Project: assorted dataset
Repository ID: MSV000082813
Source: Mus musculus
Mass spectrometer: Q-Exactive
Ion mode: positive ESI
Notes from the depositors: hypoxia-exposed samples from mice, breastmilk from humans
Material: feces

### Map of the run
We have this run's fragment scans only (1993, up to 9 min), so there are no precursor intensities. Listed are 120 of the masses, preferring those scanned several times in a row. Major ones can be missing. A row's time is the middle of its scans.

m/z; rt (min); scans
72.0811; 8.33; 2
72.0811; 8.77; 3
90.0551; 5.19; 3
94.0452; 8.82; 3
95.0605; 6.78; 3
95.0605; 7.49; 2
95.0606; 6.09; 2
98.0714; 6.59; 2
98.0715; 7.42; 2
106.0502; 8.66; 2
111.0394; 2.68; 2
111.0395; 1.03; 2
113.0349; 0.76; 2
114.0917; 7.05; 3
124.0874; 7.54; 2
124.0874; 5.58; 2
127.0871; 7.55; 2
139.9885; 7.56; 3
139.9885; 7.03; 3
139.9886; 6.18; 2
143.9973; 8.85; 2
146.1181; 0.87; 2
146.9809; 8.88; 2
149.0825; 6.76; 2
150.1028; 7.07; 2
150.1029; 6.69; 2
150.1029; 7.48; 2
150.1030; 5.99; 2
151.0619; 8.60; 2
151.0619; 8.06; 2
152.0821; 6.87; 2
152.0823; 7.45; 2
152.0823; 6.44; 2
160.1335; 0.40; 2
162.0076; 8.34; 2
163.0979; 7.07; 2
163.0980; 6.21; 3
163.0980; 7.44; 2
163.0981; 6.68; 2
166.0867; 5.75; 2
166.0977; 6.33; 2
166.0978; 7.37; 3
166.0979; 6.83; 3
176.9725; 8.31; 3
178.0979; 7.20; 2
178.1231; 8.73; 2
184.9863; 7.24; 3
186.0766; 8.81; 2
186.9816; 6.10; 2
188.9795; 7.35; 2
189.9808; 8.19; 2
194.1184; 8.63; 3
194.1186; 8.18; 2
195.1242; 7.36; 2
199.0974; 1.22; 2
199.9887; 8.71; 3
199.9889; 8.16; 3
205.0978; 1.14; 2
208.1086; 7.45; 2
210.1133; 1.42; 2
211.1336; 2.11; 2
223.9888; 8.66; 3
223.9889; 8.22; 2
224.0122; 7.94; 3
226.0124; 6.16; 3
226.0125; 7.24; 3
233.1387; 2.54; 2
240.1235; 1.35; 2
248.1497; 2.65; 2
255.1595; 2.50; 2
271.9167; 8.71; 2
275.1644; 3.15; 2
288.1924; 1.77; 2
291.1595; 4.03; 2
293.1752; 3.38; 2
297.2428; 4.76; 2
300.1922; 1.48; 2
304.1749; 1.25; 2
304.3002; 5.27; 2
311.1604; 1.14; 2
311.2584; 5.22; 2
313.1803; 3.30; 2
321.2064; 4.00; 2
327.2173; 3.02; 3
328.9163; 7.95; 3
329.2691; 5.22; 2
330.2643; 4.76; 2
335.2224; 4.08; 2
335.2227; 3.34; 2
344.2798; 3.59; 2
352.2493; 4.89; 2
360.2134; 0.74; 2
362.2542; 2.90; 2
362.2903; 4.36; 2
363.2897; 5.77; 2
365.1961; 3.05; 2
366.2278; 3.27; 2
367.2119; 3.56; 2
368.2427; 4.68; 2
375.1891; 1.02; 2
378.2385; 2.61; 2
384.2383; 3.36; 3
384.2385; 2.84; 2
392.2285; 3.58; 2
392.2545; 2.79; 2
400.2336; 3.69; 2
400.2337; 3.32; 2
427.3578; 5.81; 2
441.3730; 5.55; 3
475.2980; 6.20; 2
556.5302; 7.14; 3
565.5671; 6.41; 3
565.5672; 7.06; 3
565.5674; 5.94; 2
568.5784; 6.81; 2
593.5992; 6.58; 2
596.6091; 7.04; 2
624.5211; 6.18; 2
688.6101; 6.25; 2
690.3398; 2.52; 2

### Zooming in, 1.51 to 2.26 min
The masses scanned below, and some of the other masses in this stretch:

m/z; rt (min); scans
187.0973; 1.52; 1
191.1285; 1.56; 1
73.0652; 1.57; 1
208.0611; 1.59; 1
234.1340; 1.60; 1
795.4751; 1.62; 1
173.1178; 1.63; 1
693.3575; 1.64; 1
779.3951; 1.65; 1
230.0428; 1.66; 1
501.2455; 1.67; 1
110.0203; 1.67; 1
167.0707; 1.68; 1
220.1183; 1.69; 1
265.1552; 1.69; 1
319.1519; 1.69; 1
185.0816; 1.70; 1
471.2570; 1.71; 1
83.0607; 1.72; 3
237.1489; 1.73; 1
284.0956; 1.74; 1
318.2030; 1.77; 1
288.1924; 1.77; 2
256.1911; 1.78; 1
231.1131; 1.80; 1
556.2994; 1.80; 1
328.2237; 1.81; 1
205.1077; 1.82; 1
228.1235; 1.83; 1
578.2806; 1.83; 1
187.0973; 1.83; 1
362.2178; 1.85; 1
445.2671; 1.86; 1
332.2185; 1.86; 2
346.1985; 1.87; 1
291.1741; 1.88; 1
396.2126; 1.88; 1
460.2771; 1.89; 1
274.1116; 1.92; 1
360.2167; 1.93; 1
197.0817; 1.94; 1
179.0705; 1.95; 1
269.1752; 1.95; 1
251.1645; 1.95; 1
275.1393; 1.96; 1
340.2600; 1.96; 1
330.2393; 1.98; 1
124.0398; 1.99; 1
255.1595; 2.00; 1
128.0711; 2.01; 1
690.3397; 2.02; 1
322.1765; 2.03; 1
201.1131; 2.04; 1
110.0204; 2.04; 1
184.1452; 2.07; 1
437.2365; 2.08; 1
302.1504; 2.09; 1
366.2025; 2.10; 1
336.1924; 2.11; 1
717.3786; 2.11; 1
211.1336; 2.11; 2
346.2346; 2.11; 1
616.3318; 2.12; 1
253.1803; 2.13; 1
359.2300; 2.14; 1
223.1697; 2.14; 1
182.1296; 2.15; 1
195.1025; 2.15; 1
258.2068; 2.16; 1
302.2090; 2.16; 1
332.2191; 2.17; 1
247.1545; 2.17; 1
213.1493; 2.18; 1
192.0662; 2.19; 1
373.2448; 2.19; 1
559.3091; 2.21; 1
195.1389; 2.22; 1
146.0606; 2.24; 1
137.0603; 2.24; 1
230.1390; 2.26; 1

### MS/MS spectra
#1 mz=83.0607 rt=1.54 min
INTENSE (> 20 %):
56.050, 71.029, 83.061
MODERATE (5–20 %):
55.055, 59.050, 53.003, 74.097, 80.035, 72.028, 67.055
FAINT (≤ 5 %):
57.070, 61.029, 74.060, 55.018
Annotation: Likely formula C4H6N2 ([M+H]+, ion C4H7N2+).
Peaks:
  m/z 83.061 C4H7N2+ precursor
  m/z 56.050 C3H6N+ (HCN lost)
Possible structures for C4H6N2 [M+H]+ (probability):
  Fomepizole, Cc1cn[nH]c1 (0.32)
  4-methylimidazole, Cc1cnc[nH]1 (0.06)
  other (0.62)

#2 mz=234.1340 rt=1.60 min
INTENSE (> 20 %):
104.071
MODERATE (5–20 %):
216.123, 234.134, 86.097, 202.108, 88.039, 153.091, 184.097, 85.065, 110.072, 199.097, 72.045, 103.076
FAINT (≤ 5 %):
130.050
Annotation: Likely formula C10H19NO5 ([M+H]+, ion C10H20NO5+).
Peaks:
  m/z 234.134 C10H20NO5+ precursor
  m/z 216.123 C10H18NO4+ (H2O lost)
  m/z 202.108 C9H16NO4+ (CH4O lost)
  m/z 199.097 C10H15O4+ (H2O + NH3 lost)
  m/z 184.097 C9H14NO3+
  m/z 153.091 C9H13O2+
  m/z 130.050 C5H8NO3+ (C5H12O2 lost)
  m/z 104.071 C4H10NO2+ (C6H10O3 lost)
  m/z 103.076 C5H11O2+ (C5H9NO3 lost)
  m/z 88.039 C3H6NO2+ (C7H14O3 lost)
  m/z 86.097 C5H12N+ (C5H8O5 lost)
  m/z 85.065 C5H9O+ (C5H11NO4 lost)
  m/z 72.045 C3H6NO+ (C7H14O4 lost)
Possible structures for C10H19NO5 [M+H]+ (probability):
  Methyl pantothenate, COC(=O)CCNC(=O)C(O)C(C)(C)CO (0.49)
  4-aminobutanoyl (2R)-2,4-dihydroxy-3,3-dimethylbutanoate, CC(C)(CO)C(O)C(=O)OC(=O)CCCN (0.06)
  other (0.45)

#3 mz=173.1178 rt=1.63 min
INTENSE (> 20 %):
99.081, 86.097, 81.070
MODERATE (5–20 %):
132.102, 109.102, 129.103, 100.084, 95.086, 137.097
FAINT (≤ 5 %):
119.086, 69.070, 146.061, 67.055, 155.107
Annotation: Fragments with one fitting formula: 132.102 C6H14NO2+, 129.103 C6H13N2O+, 109.102 C8H13+, 99.081 C6H11O+, 95.086 C7H11+, 81.070 C6H9+. Formula: undetermined. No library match.

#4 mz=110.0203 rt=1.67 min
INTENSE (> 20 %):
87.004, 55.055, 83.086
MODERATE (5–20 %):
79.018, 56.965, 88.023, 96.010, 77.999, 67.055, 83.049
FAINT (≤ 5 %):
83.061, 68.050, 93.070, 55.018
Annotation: Formula: undetermined. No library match.

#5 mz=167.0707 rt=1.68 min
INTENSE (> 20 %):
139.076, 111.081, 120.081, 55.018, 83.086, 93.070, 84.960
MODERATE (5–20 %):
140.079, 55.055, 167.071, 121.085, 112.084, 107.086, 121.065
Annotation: Precursor loses CO to 139.076, C2H2O3 to 93.070. Fragments with one fitting formula: 139.076 C8H11O2+, 121.065 C8H9O+, 111.081 C7H11O+, 107.086 C8H11+, 93.070 C7H9+, 55.055 C4H7+, 55.018 C3H3O+. Formula: undetermined. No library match.

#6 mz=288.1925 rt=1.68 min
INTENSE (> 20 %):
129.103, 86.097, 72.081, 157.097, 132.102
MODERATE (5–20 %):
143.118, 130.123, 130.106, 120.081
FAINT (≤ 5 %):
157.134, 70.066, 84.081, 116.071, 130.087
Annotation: Likely formula C13H25N3O4 ([M+H]+, ion C13H26N3O4+).
Peaks:
  m/z 157.134 C8H17N2O+ (C5H9NO3 lost)
  m/z 157.097 C7H13N2O2+ (C6H13NO2 lost)
  m/z 143.118 C7H15N2O+ (C6H11NO3 lost)
  m/z 132.102 C6H14NO2+ (C7H12N2O2 lost)
  m/z 130.123 C7H16NO+ (C6H10N2O3 lost)
  m/z 130.087 C6H12NO2+ (C7H14N2O2 lost)
  m/z 129.103 C6H13N2O+ (C7H13NO3 lost)
  m/z 120.081 C8H10N+
  m/z 116.071 C5H10NO2+ (C8H16N2O2 lost)
  m/z 86.097 C5H12N+
  m/z 84.081 C5H10N+
  m/z 72.081 C4H10N+
  m/z 70.066 C4H8N+
Possible structures for C13H25N3O4 [M+H]+ (probability):
  Gly-Val-Leu, CC(C)CC(NC(=O)C(NC(=O)CN)C(C)C)C(=O)O (0.32)
  Gly-Val-Ile, CCC(C)C(NC(=O)C(NC(=O)CN)C(C)C)C(=O)O (0.07)
  other (0.61)

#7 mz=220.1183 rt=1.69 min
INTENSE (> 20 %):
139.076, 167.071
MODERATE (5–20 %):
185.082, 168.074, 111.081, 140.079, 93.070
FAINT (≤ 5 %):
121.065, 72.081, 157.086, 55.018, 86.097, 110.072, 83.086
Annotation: Ion formula C9H18NO5+; adduct and structure open.
Peaks:
  m/z 185.082 C9H13O4+ (H2O + NH3 lost)
  m/z 167.071 C9H11O3+ (2 H2O + NH3 lost)
  m/z 139.076 C8H11O2+
  m/z 111.081 C7H11O+ (C2H7NO4 lost)
  m/z 93.070 C7H9+

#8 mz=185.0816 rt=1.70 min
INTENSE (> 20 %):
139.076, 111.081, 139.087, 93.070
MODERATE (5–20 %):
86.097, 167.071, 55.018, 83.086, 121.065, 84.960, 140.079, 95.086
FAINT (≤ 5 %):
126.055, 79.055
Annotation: Precursor loses H2O to 167.071, CH2O2 to 139.076, CH2O2 + H2O to 121.065, C2H2O3 to 111.081. Fragments with one fitting formula: 139.087 C7H11N2O+, 139.076 C8H11O2+, 121.065 C8H9O+, 111.081 C7H11O+, 95.086 C7H11+, 93.070 C7H9+, 83.086 C6H11+, 55.018 C3H3O+. Formula: undetermined. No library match.

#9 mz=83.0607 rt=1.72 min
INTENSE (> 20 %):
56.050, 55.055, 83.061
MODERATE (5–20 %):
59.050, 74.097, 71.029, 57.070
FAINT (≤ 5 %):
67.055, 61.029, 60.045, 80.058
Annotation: Likely formula C4H6N2 ([M+H]+, ion C4H7N2+).
Peaks:
  m/z 83.061 C4H7N2+ precursor
  m/z 56.050 C3H6N+ (HCN lost)
Possible structures for C4H6N2 [M+H]+ (probability):
  Fomepizole, Cc1cn[nH]c1 (0.32)
  4-methylimidazole, Cc1cnc[nH]1 (0.06)
  other (0.62)

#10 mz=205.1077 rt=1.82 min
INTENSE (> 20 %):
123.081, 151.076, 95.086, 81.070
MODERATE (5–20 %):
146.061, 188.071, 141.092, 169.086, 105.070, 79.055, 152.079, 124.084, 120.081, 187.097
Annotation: Likely formula C9H16O5 ([M+H]+, ion C9H17O5+).
Peaks:
  m/z 187.097 C9H15O4+ (H2O lost)
  m/z 169.086 C9H13O3+ (2 H2O lost)
  m/z 151.076 C9H11O2+ (3 H2O lost)
  m/z 141.092 C8H13O2+ (CH2O2 + H2O lost)
  m/z 123.081 C8H11O+
  m/z 105.070 C8H9+
  m/z 95.086 C7H11+ (C2H6O5 lost)
  m/z 81.070 C6H9+ (C3H8O5 lost)
  m/z 79.055 C6H7+
Possible structures for C9H16O5 [M+H]+ (probability):
  4-hydroxynonanedioic acid, O=C(O)CCCCC(O)CCC(=O)O (0.14)
  3-hydroxynonanedioic acid, O=C(O)CCCCCC(O)CC(=O)O (in silico) (0.03)
  other (0.83)

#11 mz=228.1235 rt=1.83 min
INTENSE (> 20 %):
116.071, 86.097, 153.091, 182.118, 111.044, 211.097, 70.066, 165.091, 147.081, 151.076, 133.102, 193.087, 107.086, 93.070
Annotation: Ion formula C11H18NO4+; adduct and structure open.
Peaks:
  m/z 211.097 C11H15O4+ (NH3 lost)
  m/z 193.087 C11H13O3+ (H2O + NH3 lost)
  m/z 182.118 C10H16NO2+ (CH2O2 lost)
  m/z 165.091 C10H13O2+ (CH5NO2 lost)
  m/z 153.091 C9H13O2+ (C2H5NO2 lost)
  m/z 151.076 C9H11O2+ (C2H7NO2 lost)
  m/z 147.081 C10H11O+
  m/z 116.071 C5H10NO2+ (C6H8O2 lost)
  m/z 111.044 C6H7O2+ (C5H11NO2 lost)
  m/z 107.086 C8H11+ (C3H7NO4 lost)
  m/z 93.070 C7H9+ (C4H9NO4 lost)
  m/z 86.097 C5H12N+ (C6H6O4 lost)
  m/z 70.066 C4H8N+ (C7H10O4 lost)

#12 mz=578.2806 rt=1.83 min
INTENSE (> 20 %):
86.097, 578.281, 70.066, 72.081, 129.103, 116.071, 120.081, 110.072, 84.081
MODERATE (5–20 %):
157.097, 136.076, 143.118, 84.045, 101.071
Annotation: Likely formula C25H41N5O9 ([M+Na]+, ion C25H41N5NaO9+). This scan alone may not settle the call.
Peaks:
  m/z 578.281 C25H41N5NaO9+ precursor
  m/z 157.097 C7H13N2O2+
  m/z 143.118 C7H15N2O+
  m/z 136.076 C8H10NO+
  m/z 129.103 C6H13N2O+
  m/z 120.081 C8H10N+
  m/z 116.071 C5H10NO2+
  m/z 110.072 C5H8N3+
  m/z 101.071 C4H9N2O+
  m/z 86.097 C5H12N+
  m/z 84.081 C5H10N+
  m/z 84.045 C4H6NO+
  m/z 72.081 C4H10N+
  m/z 70.066 C4H8N+

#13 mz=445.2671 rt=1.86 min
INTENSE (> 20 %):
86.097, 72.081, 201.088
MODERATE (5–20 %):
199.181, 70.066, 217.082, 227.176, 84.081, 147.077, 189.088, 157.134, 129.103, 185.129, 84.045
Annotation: Likely formula C20H36N4O7 ([M+H]+, ion C20H37N4O7+).
Peaks:
  m/z 227.176 C12H23N2O2+
  m/z 217.082 C8H13N2O5+
  m/z 201.088 C8H13N2O4+
  m/z 199.181 C11H23N2O+
  m/z 189.088 C7H13N2O4+
  m/z 185.129 C9H17N2O2+
  m/z 157.134 C8H17N2O+
  m/z 147.077 C5H11N2O3+
  m/z 129.103 C6H13N2O+
  m/z 86.097 C5H12N+
  m/z 84.081 C5H10N+
  m/z 84.045 C4H6NO+
  m/z 72.081 C4H10N+
  m/z 70.066 C4H8N+

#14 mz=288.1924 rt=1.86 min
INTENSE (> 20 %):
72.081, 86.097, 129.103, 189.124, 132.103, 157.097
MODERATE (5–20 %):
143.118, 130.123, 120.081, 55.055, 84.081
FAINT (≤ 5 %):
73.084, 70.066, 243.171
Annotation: Likely formula C13H25N3O4 ([M+H]+, ion C13H26N3O4+).
Peaks:
  m/z 243.171 C12H23N2O3+ (CH3NO lost)
  m/z 189.124 C8H17N2O3+ (C5H9NO lost)
  m/z 157.097 C7H13N2O2+ (C6H13NO2 lost)
  m/z 143.118 C7H15N2O+ (C6H11NO3 lost)
  m/z 132.103 C6H14NO2+ (C7H12N2O2 lost)
  m/z 130.123 C7H16NO+ (C6H10N2O3 lost)
  m/z 129.103 C6H13N2O+ (C7H13NO3 lost)
  m/z 120.081 C8H10N+
  m/z 86.097 C5H12N+
  m/z 84.081 C5H10N+
  m/z 72.081 C4H10N+
  m/z 70.066 C4H8N+
  m/z 55.055 C4H7+
Possible structures for C13H25N3O4 [M+H]+ (probability):
  Val-Gly-Ile, CCC(C)C(NC(=O)CNC(=O)C(N)C(C)C)C(=O)O (0.36)
  Val-Gly-Leu, CC(C)CC(NC(=O)CNC(=O)C(N)C(C)C)C(=O)O (0.09)
  other (0.55)

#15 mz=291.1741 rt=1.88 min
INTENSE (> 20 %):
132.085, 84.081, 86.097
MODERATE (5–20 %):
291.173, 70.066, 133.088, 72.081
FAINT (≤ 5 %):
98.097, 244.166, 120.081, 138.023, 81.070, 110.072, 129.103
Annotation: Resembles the [M+H]+ spectrum of Met-Leu (CSCCC(N)C(=O)NC(CC(C)C)C(=O)O, m/z 263.1424); the precursor differs by +C2H4. That gives C13H26N2O3S ([M+H]+). Treat the relationship as a lead only.
Peaks:
  m/z 291.173 C13H27N2O3S+ precursor
  m/z 132.085 C6H14NS+ (C7H13NO3 lost)
  m/z 120.081 C8H10N+
  m/z 98.097 C6H12N+ (C7H15NO3S lost)
  m/z 86.097 C5H12N+
  m/z 84.081 C5H10N+
  m/z 70.066 C4H8N+

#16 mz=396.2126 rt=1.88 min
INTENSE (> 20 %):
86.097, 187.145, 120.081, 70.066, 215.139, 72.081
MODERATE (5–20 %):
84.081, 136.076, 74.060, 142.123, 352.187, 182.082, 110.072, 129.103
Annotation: Likely formula C19H29N3O6 ([M+H]+, ion C19H30N3O6+).
Peaks:
  m/z 352.187 C17H26N3O5+ (C2H4O lost)
  m/z 215.139 C10H19N2O3+ (C9H11NO3 lost)
  m/z 187.145 C9H19N2O2+
  m/z 182.082 C9H12NO3+
  m/z 142.123 C8H16NO+
  m/z 136.076 C8H10NO+
  m/z 129.103 C6H13N2O+
  m/z 120.081 C8H10N+
  m/z 110.072 C5H8N3+
  m/z 86.097 C5H12N+
  m/z 84.081 C5H10N+
  m/z 74.060 C3H8NO+
  m/z 72.081 C4H10N+
  m/z 70.066 C4H8N+
Possible structures for C19H29N3O6 [M+H]+ (probability):
  Leu-Thr-Tyr, CC(C)CC(N)C(=O)NC(C(=O)NC(Cc1ccc(O)cc1)C(=O)O)C(C)O (0.08)
  Thr-Leu-Tyr, CC(C)CC(NC(=O)C(N)C(C)O)C(=O)NC(Cc1ccc(O)cc1)C(=O)O (0.03)
  other (0.89)

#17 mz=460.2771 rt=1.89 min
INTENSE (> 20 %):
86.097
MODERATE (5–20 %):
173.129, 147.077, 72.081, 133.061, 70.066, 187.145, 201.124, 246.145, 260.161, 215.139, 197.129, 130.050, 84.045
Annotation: Likely formula C20H37N5O7 ([M+H]+, ion C20H38N5O7+).
Peaks:
  m/z 260.161 C11H22N3O4+
  m/z 246.145 C10H20N3O4+
  m/z 215.139 C10H19N2O3+
  m/z 201.124 C9H17N2O3+
  m/z 197.129 C10H17N2O2+
  m/z 187.145 C9H19N2O2+
  m/z 173.129 C8H17N2O2+
  m/z 147.077 C5H11N2O3+
  m/z 133.061 C4H9N2O3+
  m/z 130.050 C5H8NO3+
  m/z 86.097 C5H12N+
  m/z 84.045 C4H6NO+
  m/z 72.081 C4H10N+
  m/z 70.066 C4H8N+

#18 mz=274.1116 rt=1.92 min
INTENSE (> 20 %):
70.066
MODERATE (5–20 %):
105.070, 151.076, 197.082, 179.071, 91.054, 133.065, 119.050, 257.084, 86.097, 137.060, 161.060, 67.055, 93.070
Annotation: Ion formula C12H20NO4S+; adduct and structure open.
Peaks:
  m/z 257.084 C12H17O4S+ (NH3 lost)
  m/z 197.082 C10H13O4+ (C2H7NS lost)
  m/z 179.071 C10H11O3+
  m/z 161.060 C10H9O2+
  m/z 151.076 C9H11O2+ (C3H9NO2S lost)
  m/z 137.060 C8H9O2+ (C4H11NO2S lost)
  m/z 133.065 C9H9O+
  m/z 119.050 C8H7O+
  m/z 105.070 C8H9+ (C4H11NO4S lost)
  m/z 93.070 C7H9+ (C5H11NO4S lost)
  m/z 91.054 C7H7+ (C5H13NO4S lost)
  m/z 86.097 C5H12N+ (C7H8O4S lost)
  m/z 70.066 C4H8N+
  m/z 67.055 C5H7+

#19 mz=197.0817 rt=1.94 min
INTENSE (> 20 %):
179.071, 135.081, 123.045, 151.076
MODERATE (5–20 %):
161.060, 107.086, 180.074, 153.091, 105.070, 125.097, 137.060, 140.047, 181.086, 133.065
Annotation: Ion formula C10H13O4+; adduct and structure open.
Peaks:
  m/z 179.071 C10H11O3+ (H2O lost)
  m/z 161.060 C10H9O2+ (2 H2O lost)
  m/z 153.091 C9H13O2+ (CO2 lost)
  m/z 151.076 C9H11O2+ (CH2O2 lost)
  m/z 137.060 C8H9O2+ (C2H4O2 lost)
  m/z 135.081 C9H11O+ (CH2O3 lost)
  m/z 133.065 C9H9O+ (CH2O2 + H2O lost)
  m/z 125.097 C8H13O+ (C2O3 lost)
  m/z 123.045 C7H7O2+ (C3H6O2 lost)
  m/z 107.086 C8H11+ (C2H2O4 lost)
  m/z 105.070 C8H9+ (C2H4O4 lost)

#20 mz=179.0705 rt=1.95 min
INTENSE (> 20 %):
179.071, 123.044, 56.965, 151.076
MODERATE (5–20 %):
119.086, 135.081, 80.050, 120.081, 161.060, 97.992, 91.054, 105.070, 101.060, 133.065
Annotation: Precursor loses H2O to 161.060, CO to 151.076, CO2 to 135.081, C2H2O3 to 105.070. Fragments with one fitting formula: 135.081 C9H11O+, 123.044 C7H7O2+, 119.086 C9H11+, 105.070 C8H9+, 101.060 C5H9O2+, 91.054 C7H7+. Formula: undetermined. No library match.

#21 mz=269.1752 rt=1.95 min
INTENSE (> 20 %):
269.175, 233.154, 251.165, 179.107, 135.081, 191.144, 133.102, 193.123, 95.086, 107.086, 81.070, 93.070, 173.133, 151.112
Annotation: Likely formula C15H24O4 ([M+H]+, ion C15H25O4+).
Peaks:
  m/z 269.175 C15H25O4+ precursor
  m/z 251.165 C15H23O3+ (H2O lost)
  m/z 233.154 C15H21O2+ (2 H2O lost)
  m/z 193.123 C12H17O2+ (C3H8O2 lost)
  m/z 191.144 C13H19O+ (C2H6O3 lost)
  m/z 179.107 C11H15O2+ (C4H10O2 lost)
  m/z 173.133 C13H17+
  m/z 151.112 C10H15O+ (C5H10O3 lost)
  m/z 135.081 C9H11O+ (C6H14O3 lost)
  m/z 107.086 C8H11+ (C7H14O4 lost)
  m/z 95.086 C7H11+ (C8H14O4 lost)
  m/z 93.070 C7H9+ (C8H16O4 lost)
  m/z 81.070 C6H9+ (C9H16O4 lost)
Possible structures for C15H24O4 [M+H]+ (probability):
  Deoxydihydro-artemisinin, CC1CCC2C(C)C(O)OC3OC4(C)CCC1C32O4 (0.10)
  CC1CCC2C(C)COC3OC4(C)CCC1C32OO4 (0.03)
  other (0.87)

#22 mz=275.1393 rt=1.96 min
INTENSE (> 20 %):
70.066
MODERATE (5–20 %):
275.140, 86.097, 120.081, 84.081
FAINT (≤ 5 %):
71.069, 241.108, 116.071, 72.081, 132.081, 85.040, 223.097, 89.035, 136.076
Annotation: Ion formula C15H19N2O3+; adduct and structure open.
Peaks:
  m/z 275.140 C15H19N2O3+ precursor
  m/z 120.081 C8H10N+ (C7H9NO3 lost)
  m/z 116.071 C5H10NO2+ (C10H9NO lost)
  m/z 86.097 C5H12N+ (C10H7NO3 lost)
  m/z 84.081 C5H10N+ (C10H9NO3 lost)
  m/z 72.081 C4H10N+
  m/z 70.066 C4H8N+

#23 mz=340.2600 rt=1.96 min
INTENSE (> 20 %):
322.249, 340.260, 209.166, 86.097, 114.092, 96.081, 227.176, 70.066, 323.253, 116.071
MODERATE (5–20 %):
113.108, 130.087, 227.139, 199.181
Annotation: Best ion formula, uncertain: C18H34N3O3+.
Peaks:
  m/z 340.260 C18H34N3O3+ precursor
  m/z 322.249 C18H32N3O2+ (H2O lost)
  m/z 227.176 C12H23N2O2+ (C6H11NO lost)
  m/z 227.139 C11H19N2O3+ (C7H15N lost)
  m/z 209.166 C12H21N2O+ (C6H13NO2 lost)
  m/z 199.181 C11H23N2O+ (C7H11NO2 lost)
  m/z 130.087 C6H12NO2+
  m/z 116.071 C5H10NO2+
  m/z 114.092 C6H12NO+
  m/z 113.108 C6H13N2+
  m/z 96.081 C6H10N+
  m/z 86.097 C5H12N+
  m/z 70.066 C4H8N+
Possible structures for C18H33N3O3 [M+H]+ (probability):
  O=C1CCCCCNC(=O)CCCCCNC(=O)CCCCCN1 (0.38)
  other (0.62)

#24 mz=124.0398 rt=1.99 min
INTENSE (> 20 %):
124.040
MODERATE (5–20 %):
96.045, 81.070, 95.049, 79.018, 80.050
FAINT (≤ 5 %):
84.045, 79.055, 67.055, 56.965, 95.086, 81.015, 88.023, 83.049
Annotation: Tentatively nicotinic acid, O=C(O)c1cccnc1 (C6H5NO2, [M+H]+).

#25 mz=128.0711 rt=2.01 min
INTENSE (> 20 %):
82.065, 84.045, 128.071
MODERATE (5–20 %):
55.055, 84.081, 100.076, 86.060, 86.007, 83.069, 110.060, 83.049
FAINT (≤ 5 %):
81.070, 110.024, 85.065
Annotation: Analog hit: 5-aminopentanoate | NCCCCC(=O)O | [M+H-H2O]+ | delta +27.9949 | +CO. Ion formula C6H10NO2+. The link is tentative.
Peaks:
  m/z 128.071 C6H10NO2+ precursor
  m/z 110.060 C6H8NO+ (H2O lost)
  m/z 100.076 C5H10NO+ (CO lost)
  m/z 86.060 C4H8NO+ (C2H2O lost)
  m/z 85.065 C5H9O+ (HNCO lost)
  m/z 84.045 C4H6NO+ (C2H4O lost)
  m/z 83.049 C5H7O+ (CH3NO lost)
  m/z 82.065 C5H8N+ (CH2O2 lost)
  m/z 55.055 C4H7+ (C2H3NO2 lost)

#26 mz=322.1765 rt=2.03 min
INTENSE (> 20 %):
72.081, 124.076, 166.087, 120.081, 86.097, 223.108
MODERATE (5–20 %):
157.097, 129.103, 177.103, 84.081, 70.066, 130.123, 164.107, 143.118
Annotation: Likely formula C16H23N3O4 ([M+H]+, ion C16H24N3O4+).
Peaks:
  m/z 223.108 C11H15N2O3+ (C5H9NO lost)
  m/z 177.103 C10H13N2O+ (C6H11NO3 lost)
  m/z 166.087 C9H12NO2+ (C7H12N2O2 lost)
  m/z 164.107 C10H14NO+ (C6H10N2O3 lost)
  m/z 157.097 C7H13N2O2+ (C9H11NO2 lost)
  m/z 143.118 C7H15N2O+ (C9H9NO3 lost)
  m/z 130.123 C7H16NO+ (C9H8N2O3 lost)
  m/z 129.103 C6H13N2O+ (C10H11NO3 lost)
  m/z 124.076 C7H10NO+ (C9H14N2O3 lost)
  m/z 120.081 C8H10N+
  m/z 86.097 C5H12N+
  m/z 84.081 C5H10N+
  m/z 72.081 C4H10N+
  m/z 70.066 C4H8N+
Possible structures for C16H23N3O4 [M+H]+ (probability):
  Val-Gly-Phe, CC(C)C(N)C(=O)NCC(=O)NC(Cc1ccccc1)C(=O)O (0.48)
  other (0.52)

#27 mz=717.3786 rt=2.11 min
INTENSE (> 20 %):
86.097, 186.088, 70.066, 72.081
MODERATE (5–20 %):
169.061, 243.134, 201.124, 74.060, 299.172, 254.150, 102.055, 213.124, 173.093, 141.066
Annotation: Fragments with one fitting formula: 173.093 C7H13N2O3+, 169.061 C7H9N2O3+, 141.066 C6H9N2O2+, 102.055 C4H8NO2+, 86.097 C5H12N+, 74.060 C3H8NO+, 72.081 C4H10N+, 70.066 C4H8N+. Formula: undetermined. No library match.

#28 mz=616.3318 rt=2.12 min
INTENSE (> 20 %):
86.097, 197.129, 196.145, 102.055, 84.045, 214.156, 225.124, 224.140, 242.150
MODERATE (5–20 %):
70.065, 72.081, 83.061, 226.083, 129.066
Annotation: Likely formula C26H45N7O10 ([M+H]+, ion C26H46N7O10+).
Peaks:
  m/z 242.150 C11H20N3O3+
  m/z 226.083 C9H12N3O4+
  m/z 225.124 C11H17N2O3+
  m/z 224.140 C11H18N3O2+
  m/z 214.156 C10H20N3O2+
  m/z 197.129 C10H17N2O2+
  m/z 196.145 C10H18N3O+
  m/z 129.066 C5H9N2O2+
  m/z 102.055 C4H8NO2+
  m/z 86.097 C5H12N+
  m/z 84.045 C4H6NO+
  m/z 83.061 C4H7N2+
  m/z 72.081 C4H10N+
  m/z 70.065 C4H8N+

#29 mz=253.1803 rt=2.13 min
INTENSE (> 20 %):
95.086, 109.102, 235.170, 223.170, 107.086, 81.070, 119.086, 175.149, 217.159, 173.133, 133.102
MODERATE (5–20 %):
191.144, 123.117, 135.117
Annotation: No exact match. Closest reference: 5-hydroxyculmorin, CC1(C)C(O)CCC2(C)C3C(O)CC2(C)C(O)C31 ([M+H-H2O]+ 237.1849), shifted by +15.9949 (+O). Ion formula C15H25O3+. The formula is firmer than the structure.
Peaks:
  m/z 235.170 C15H23O2+ (H2O lost)
  m/z 217.159 C15H21O+ (2 H2O lost)
  m/z 191.144 C13H19O+ (C2H6O2 lost)
  m/z 175.149 C13H19+ (C2H6O3 lost)
  m/z 173.133 C13H17+
  m/z 135.117 C10H15+ (C5H10O3 lost)
  m/z 123.117 C9H15+ (C6H10O3 lost)
  m/z 119.086 C9H11+ (C6H14O3 lost)
  m/z 109.102 C8H13+ (C7H12O3 lost)
  m/z 107.086 C8H11+ (C7H14O3 lost)
  m/z 95.086 C7H11+ (C8H14O3 lost)
  m/z 81.070 C6H9+ (C9H16O3 lost)

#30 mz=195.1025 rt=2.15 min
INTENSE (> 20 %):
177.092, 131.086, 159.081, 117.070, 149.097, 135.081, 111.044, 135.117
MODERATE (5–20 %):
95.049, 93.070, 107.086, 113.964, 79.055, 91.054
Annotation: Likely formula C11H14O3 ([M+H]+, ion C11H15O3+).
Peaks:
  m/z 177.092 C11H13O2+ (H2O lost)
  m/z 159.081 C11H11O+ (2 H2O lost)
  m/z 149.097 C10H13O+ (CH2O2 lost)
  m/z 135.081 C9H11O+ (C2H4O2 lost)
  m/z 131.086 C10H11+ (CH2O2 + H2O lost)
  m/z 117.070 C9H9+ (C2H6O3 lost)
  m/z 111.044 C6H7O2+ (C5H8O lost)
  m/z 107.086 C8H11+ (C3H4O3 lost)
  m/z 95.049 C6H7O+ (C5H8O2 lost)
  m/z 93.070 C7H9+ (C4H6O3 lost)
  m/z 91.054 C7H7+ (C4H8O3 lost)
  m/z 79.055 C6H7+ (C5H8O3 lost)

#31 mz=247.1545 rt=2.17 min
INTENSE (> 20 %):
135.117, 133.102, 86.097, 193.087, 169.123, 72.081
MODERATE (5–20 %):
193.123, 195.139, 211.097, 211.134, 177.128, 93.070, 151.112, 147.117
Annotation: Precursor loses 2 H2O to 211.134, 3 H2O to 193.123. Fragments with one fitting formula: 169.123 C10H17O2+, 86.097 C5H12N+, 72.081 C4H10N+. Formula: undetermined. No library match.

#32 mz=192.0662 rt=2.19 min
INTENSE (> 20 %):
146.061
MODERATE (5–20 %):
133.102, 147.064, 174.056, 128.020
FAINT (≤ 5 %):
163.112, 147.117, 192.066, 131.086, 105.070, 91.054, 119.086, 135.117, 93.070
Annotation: Likely formula C10H9NO3 ([M+H]+, ion C10H10NO3+).
Peaks:
  m/z 192.066 C10H10NO3+ precursor
  m/z 174.056 C10H8NO2+ (H2O lost)
  m/z 146.061 C9H8NO+ (CH2O2 lost)
Possible structures for C10H9NO3 [M+H]+ (probability):
  5-hydroxyindole-3-acetic acid, O=C(O)Cc1c[nH]c2ccc(O)cc12 (0.43)
  (2-oxo-2,3-dihydro-1H-indol-3-yl)acetic acid, O=C(O)CC1C(O)=Nc2ccccc21 (0.12)
  other (0.45)

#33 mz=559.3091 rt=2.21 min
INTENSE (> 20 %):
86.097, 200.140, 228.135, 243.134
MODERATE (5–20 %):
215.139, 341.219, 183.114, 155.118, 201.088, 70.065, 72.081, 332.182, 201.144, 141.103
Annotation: Likely formula C24H42N6O9 ([M+H]+, ion C24H43N6O9+).
Peaks:
  m/z 332.182 C14H26N3O6+
  m/z 243.134 C11H19N2O4+
  m/z 228.135 C10H18N3O3+
  m/z 215.139 C10H19N2O3+
  m/z 201.088 C8H13N2O4+
  m/z 200.140 C9H18N3O2+
  m/z 183.114 C9H15N2O2+
  m/z 155.118 C8H15N2O+
  m/z 141.103 C7H13N2O+
  m/z 86.097 C5H12N+
  m/z 72.081 C4H10N+
  m/z 70.065 C4H8N+

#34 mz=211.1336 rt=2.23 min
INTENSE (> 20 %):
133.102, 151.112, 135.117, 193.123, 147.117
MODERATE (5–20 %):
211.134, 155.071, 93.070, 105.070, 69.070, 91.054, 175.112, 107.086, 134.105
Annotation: Putatively Jasmonic acid (C12H18O3, [M+H]+): CCC=CCC1C(=O)CCC1CC(=O)O.
Peaks:
  m/z 211.134 C12H19O3+ precursor
  m/z 193.123 C12H17O2+ (H2O lost)
  m/z 175.112 C12H15O+ (2 H2O lost)
  m/z 155.071 C8H11O3+ (piece *CC1C(=O)CCC1CC(=O)O)
  m/z 151.112 C10H15O+ (piece *C1CCC(=O)C1CC=CCC)
  m/z 147.117 C11H15+ (CH2O2 + H2O lost)
  m/z 107.086 C8H11+ (C4H8O3 lost)
  m/z 105.070 C8H9+ (C4H10O3 lost)
  m/z 93.070 C7H9+ (C5H10O3 lost)
  m/z 91.054 C7H7+ (C5H12O3 lost)
  m/z 69.070 C5H9+ (piece *CC=CCC)

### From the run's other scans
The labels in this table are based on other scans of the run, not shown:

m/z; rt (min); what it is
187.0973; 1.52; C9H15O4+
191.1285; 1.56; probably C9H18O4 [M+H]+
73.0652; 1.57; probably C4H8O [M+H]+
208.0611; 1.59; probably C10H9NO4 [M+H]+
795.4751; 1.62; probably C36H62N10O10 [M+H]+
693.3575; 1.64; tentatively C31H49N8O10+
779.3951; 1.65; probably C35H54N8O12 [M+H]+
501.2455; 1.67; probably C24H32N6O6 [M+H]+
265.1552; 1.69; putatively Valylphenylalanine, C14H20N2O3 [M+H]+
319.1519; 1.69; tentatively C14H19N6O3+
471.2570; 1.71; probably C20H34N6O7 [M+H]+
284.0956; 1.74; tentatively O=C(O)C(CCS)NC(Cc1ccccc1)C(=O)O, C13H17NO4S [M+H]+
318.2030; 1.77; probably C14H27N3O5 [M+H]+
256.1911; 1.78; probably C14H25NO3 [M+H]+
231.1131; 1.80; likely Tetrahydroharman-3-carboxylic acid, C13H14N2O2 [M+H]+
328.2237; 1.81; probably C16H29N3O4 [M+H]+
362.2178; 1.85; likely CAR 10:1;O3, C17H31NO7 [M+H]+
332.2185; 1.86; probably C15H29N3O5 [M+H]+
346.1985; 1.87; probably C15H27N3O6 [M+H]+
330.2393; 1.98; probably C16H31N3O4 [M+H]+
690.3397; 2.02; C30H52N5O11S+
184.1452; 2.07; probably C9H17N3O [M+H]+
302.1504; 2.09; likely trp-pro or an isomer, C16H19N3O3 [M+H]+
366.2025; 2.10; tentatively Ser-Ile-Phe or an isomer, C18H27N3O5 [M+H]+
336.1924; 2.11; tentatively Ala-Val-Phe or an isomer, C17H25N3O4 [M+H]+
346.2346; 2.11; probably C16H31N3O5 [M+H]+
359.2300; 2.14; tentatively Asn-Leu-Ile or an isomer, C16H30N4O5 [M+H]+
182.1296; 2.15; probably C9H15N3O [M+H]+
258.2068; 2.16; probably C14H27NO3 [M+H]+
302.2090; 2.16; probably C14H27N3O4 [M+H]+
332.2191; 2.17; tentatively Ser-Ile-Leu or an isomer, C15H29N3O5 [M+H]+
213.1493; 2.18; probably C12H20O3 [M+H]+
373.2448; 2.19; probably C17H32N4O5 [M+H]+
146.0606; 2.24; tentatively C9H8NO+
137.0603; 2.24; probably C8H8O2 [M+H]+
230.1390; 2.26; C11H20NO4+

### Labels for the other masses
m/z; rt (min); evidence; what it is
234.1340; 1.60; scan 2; probably C10H19NO5 [M+H]+
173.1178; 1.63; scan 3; unlabelled
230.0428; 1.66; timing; probably [M+Na]+ of the molecule that gives 208.0611 (C10H9NO4)
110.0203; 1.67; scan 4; unlabelled
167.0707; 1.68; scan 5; unlabelled
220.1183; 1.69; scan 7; C9H18NO5+
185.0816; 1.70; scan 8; unlabelled
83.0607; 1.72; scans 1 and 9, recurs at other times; probably C4H6N2 [M+H]+ (perhaps background, or a peak's tail)
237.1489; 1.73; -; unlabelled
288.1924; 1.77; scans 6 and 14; probably C13H25N3O4 [M+H]+
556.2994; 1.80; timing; probably [M+H]+ of the molecule that gives 578.2806 (C25H41N5O9)
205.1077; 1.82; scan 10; probably C9H16O5 [M+H]+
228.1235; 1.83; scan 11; C11H18NO4+
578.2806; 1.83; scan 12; probably C25H41N5O9 [M+Na]+
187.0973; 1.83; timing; probably [M+H-H2O]+ of the molecule that gives 205.1077 (C9H16O5)
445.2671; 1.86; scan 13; probably C20H36N4O7 [M+H]+
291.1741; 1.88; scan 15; probably C13H26N2O3S [M+H]+
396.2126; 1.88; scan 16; probably C19H29N3O6 [M+H]+
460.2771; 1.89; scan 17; probably C20H37N5O7 [M+H]+
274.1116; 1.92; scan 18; C12H20NO4S+
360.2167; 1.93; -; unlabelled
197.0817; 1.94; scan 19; C10H13O4+
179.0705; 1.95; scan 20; unlabelled
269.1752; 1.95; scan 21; probably C15H24O4 [M+H]+
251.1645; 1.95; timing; probably [M+H-H2O]+ of the molecule that gives 269.1752 (C15H24O4)
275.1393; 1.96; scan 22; C15H19N2O3+
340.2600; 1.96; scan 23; tentatively C18H34N3O3+
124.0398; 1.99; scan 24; tentatively nicotinic acid, C6H5NO2 [M+H]+
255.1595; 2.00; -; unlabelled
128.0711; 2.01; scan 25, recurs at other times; C6H10NO2+ (perhaps background, or a peak's tail)
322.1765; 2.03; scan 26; probably C16H23N3O4 [M+H]+
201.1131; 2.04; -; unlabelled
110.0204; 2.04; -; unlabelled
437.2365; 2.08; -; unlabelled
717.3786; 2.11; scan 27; unlabelled
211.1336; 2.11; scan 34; putatively Jasmonic acid, C12H18O3 [M+H]+
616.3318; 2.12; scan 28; probably C26H45N7O10 [M+H]+
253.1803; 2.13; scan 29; C15H25O3+
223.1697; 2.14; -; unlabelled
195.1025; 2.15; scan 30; probably C11H14O3 [M+H]+
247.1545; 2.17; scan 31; unlabelled
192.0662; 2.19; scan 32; probably C10H9NO3 [M+H]+
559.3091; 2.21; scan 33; probably C24H42N6O9 [M+H]+
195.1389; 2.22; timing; probably [M+H-H2O]+ of the molecule that gives 213.1493 (C12H20O3)

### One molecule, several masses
- At 1.59 min, 2 masses probably come from one molecule, C10H9NO4: 208.0611 [M+H]+ and 230.0428 [M+Na]+.
- At 1.82 min, 2 masses probably come from one molecule, C9H16O5: 205.1077 [M+H]+ and 187.0973 [M+H-H2O]+.
- At 1.83 min, 2 masses probably come from one molecule, C25H41N5O9: 578.2806 [M+Na]+ and 556.2994 [M+H]+.
- At 1.95 min, 2 masses probably come from one molecule, C15H24O4: 269.1752 [M+H]+ and 251.1645 [M+H-H2O]+.
- At 2.18 min, 2 masses probably come from one molecule, C12H20O3: 213.1493 [M+H]+ and 195.1389 [M+H-H2O]+.